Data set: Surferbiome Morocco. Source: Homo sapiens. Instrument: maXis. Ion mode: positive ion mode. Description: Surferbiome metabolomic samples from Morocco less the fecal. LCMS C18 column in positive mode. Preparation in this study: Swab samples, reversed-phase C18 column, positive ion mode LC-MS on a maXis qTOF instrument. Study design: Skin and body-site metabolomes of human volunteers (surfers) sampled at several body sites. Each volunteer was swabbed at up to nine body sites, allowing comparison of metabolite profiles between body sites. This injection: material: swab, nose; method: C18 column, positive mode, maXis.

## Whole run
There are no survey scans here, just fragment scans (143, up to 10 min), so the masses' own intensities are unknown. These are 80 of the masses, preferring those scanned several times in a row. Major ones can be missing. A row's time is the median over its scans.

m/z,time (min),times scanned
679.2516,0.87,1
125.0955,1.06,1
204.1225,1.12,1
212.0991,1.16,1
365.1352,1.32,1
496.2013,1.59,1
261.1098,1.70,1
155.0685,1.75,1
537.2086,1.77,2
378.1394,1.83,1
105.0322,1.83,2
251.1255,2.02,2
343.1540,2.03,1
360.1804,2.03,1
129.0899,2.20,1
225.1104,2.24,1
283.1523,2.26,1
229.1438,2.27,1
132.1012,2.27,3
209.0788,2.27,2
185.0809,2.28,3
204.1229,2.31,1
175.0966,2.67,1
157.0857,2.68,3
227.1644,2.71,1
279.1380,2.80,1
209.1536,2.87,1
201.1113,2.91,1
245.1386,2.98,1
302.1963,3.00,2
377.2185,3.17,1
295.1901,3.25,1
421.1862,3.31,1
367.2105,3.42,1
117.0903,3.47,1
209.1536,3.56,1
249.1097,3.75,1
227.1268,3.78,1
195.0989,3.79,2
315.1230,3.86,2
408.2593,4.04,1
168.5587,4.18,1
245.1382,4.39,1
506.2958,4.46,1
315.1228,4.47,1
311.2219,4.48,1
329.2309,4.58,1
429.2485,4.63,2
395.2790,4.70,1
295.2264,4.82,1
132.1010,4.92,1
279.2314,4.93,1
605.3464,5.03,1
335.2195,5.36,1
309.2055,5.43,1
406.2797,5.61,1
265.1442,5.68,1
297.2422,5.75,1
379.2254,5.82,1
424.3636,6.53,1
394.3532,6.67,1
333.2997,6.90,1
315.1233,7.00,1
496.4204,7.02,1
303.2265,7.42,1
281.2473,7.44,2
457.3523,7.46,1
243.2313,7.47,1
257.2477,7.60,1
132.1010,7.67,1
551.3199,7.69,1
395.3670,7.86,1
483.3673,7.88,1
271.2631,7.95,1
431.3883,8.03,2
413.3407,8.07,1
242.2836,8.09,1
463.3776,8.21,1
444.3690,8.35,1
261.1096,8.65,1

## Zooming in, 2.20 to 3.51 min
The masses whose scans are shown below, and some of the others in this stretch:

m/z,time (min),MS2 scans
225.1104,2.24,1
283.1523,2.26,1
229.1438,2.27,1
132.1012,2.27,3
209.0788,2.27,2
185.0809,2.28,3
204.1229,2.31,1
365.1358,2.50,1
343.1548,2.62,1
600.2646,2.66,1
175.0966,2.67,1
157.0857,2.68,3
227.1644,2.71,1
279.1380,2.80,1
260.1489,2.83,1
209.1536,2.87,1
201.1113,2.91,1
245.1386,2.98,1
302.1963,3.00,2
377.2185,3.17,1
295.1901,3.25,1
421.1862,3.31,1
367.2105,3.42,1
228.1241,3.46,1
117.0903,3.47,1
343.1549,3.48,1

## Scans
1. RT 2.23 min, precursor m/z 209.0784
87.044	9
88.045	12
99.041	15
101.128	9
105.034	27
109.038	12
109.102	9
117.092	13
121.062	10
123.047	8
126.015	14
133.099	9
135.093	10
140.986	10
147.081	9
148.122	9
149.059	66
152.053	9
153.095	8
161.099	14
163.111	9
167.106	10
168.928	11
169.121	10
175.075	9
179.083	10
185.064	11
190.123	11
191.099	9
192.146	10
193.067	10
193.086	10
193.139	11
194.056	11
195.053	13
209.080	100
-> Fragments with one fitting formula: 87.044 C4H7O2+.

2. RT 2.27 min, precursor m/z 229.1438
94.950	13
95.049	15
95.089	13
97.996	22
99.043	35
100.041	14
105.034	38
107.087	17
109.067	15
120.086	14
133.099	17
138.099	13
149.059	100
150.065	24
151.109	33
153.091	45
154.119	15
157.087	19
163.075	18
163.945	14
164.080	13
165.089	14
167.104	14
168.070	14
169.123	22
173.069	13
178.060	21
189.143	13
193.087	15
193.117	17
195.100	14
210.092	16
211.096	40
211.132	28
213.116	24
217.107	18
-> Mass differences fit H2O to 211.132, C2H4O2 to 169.123. Fragments with one fitting formula: 107.087 C8H11+.

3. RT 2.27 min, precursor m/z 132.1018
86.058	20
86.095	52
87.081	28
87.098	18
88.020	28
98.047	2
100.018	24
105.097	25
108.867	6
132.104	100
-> Ion formula probably C6H14NO2+.

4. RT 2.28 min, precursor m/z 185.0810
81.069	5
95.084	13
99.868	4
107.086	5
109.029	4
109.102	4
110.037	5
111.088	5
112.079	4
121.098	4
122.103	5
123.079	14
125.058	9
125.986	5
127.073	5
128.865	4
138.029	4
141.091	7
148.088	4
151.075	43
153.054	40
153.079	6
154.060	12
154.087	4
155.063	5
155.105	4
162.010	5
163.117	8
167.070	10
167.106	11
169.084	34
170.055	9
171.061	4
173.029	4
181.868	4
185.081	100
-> Mass differences fit H2O to 167.070, CH4O to 153.054, CO2 to 141.091, C2H4O2 to 125.058.

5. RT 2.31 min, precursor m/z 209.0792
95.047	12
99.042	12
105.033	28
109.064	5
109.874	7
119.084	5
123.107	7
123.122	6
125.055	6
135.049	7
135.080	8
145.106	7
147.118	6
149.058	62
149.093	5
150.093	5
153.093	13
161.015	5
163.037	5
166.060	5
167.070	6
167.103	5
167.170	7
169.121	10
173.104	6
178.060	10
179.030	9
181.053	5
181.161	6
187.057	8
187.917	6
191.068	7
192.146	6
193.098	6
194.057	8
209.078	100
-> Ion formula probably C9H14NaO4+.
Peaks:
- 95.047 C4H8NaO+ (C5H6O3 lost)
- 99.042 C3H8NaO2+ (C6H6O2 lost)
- 135.080 C7H12NaO+ (C2H2O3 lost)
- 149.058 C7H10NaO2+ (C2H4O2 lost)
- 163.037 C7H8NaO3+ (C2H6O lost)
- 167.070 C7H12NaO3+ (C2H2O lost)
- 191.068 C9H12NaO3+ (H2O lost)
- 209.078 precursor

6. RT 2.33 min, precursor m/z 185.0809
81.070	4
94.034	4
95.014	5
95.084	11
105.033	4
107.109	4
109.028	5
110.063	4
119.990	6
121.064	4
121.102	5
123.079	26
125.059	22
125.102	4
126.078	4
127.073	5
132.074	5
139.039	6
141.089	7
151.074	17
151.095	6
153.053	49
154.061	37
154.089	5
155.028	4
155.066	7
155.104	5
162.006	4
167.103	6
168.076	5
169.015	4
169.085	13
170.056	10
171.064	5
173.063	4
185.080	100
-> Mass differences fit C2H6O to 139.039, C2H4O2 to 125.059. Fragments with one fitting formula: 95.014 C5H3O2+.

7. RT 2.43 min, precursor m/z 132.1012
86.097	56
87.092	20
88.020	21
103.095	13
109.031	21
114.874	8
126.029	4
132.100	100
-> Fragments with one fitting formula: 87.092 C4H11N2+, 86.097 C5H12N+.

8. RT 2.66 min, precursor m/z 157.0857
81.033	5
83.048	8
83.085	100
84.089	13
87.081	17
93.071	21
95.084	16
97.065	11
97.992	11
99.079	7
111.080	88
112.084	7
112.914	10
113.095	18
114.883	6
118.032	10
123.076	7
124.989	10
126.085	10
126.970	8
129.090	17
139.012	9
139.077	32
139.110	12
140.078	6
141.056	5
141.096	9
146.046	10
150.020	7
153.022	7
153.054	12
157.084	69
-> Mass differences fit CO to 129.090, CO2 to 113.095, CH2O2 to 111.080, C2H2O3 to 83.085. Candidate ion formulas, none certain: C8H13O3+, score 0.74. Assuming C8H13O3+: fragment formulas: 141.056 C7H9O3+, 139.077 C8H11O2+, 111.080 C7H11O+, 97.065 C6H9O+, 93.071 C7H9+, 87.081 C5H11O+, 83.085 C6H11+, 81.033 C5H5O+.

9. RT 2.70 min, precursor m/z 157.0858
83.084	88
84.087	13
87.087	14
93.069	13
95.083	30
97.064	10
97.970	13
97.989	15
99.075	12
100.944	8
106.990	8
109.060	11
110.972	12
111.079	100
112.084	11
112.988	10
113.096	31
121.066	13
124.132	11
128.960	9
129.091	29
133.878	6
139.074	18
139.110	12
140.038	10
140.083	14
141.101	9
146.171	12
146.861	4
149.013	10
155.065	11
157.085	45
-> Ion formula probably C8H13O3+. This scan alone may not settle the call.

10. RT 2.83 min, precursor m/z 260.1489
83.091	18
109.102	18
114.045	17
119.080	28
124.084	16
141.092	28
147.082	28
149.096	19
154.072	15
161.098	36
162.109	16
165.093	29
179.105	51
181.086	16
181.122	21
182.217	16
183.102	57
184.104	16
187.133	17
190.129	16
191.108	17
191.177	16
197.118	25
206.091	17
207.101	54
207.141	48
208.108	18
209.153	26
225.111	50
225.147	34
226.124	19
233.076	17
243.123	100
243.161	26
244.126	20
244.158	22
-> Ion formula probably C12H22NO5+. This spectrum alone may not be enough to confirm it.

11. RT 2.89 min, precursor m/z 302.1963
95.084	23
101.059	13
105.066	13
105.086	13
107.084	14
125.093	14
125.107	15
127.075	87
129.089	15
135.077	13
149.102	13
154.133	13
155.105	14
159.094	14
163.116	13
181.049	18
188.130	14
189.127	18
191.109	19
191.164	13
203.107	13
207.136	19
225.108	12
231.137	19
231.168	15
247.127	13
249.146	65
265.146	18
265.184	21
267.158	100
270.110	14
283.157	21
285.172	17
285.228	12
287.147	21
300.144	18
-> Mass differences fit NH3 to 285.172, H2O + NH3 to 267.158.

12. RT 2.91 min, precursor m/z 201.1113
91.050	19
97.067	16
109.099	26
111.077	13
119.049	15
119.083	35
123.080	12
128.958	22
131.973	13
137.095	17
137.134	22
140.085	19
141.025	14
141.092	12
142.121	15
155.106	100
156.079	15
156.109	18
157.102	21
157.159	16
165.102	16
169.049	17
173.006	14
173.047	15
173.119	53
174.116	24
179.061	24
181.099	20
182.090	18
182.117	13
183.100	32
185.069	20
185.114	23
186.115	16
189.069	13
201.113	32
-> Tentatively 2-(2-(2-ethoxyethoxy)ethoxy)ethanol, COCCOCCOCCOC (C8H18O4, [M+Na]+).

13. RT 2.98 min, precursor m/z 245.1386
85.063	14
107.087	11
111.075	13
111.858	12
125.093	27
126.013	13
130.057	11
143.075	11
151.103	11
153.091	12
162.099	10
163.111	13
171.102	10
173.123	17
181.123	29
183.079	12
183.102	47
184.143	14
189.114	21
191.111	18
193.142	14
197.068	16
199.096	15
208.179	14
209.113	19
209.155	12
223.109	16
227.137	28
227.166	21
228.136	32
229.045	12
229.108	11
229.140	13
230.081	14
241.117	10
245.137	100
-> Mass differences fit C2H6O to 199.096, CH2O2 + H2O to 181.123. Fragments with one fitting formula: 107.087 C8H11+.

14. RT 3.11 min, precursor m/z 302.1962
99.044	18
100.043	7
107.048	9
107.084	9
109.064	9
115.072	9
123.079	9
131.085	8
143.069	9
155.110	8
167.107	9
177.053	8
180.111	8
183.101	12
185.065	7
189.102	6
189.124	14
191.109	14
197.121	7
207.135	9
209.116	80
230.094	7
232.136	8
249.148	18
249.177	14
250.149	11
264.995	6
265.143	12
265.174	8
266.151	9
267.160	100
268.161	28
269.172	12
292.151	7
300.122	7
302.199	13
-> Mass differences fit H2O + NH3 to 267.160. Fragments with one fitting formula: 155.110 C9H15O2+.

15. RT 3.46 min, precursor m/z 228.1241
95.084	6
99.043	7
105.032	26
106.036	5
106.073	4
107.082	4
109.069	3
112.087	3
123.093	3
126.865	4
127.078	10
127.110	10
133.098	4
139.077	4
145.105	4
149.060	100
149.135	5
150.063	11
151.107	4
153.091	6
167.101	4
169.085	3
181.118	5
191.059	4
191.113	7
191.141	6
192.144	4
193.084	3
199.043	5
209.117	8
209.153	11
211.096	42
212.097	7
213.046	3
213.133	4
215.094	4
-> Ion formula probably C11H18NO4+. This spectrum alone may not be enough to confirm it.
Peaks:
- 127.078 C7H11O2+ (C4H7NO2 lost)
- 149.060 C9H9O2+
- 153.091 C9H13O2+ (C2H5NO2 lost)
Ranked candidates for C11H14O4 [M+NH4]+:
- 40% 2-(2-Hydroxyethoxy)ethyl benzoate, O=C(OCCOCCO)c1ccccc1
- 60% other

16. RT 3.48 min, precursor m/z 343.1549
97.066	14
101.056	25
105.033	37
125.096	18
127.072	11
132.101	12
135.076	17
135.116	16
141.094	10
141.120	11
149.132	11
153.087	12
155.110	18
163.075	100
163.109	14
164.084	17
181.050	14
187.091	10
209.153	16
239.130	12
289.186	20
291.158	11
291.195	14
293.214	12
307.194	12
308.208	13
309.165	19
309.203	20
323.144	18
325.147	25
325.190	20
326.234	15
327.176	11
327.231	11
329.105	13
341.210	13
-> Mass differences fit H2O to 325.147, H2S to 309.165. Fragments with one fitting formula: 155.110 C9H15O2+, 141.094 C8H13O2+.

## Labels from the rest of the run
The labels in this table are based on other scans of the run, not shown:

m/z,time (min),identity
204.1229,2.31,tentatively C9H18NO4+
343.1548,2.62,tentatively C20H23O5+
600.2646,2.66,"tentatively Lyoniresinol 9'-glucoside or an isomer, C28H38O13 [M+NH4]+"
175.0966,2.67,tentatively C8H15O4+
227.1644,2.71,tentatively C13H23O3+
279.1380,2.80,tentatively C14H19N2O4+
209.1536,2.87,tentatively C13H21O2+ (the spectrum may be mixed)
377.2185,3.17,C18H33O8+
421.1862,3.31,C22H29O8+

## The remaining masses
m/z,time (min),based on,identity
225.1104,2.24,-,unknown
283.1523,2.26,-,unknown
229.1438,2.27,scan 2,unknown
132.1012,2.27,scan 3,tentatively C6H14NO2+
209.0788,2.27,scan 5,tentatively C9H14NaO4+
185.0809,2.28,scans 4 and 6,unknown
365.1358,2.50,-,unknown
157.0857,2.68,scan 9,tentatively C8H13O3+
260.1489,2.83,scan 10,tentatively C12H22NO5+
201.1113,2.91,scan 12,"tentatively 2-(2-(2-ethoxyethoxy)ethoxy)ethanol, C8H18O4 [M+Na]+, usually a lab contaminant"
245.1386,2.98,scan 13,unknown
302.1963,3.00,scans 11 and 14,unknown
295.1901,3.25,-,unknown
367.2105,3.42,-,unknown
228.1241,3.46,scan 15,tentatively C11H18NO4+
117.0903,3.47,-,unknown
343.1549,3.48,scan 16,unknown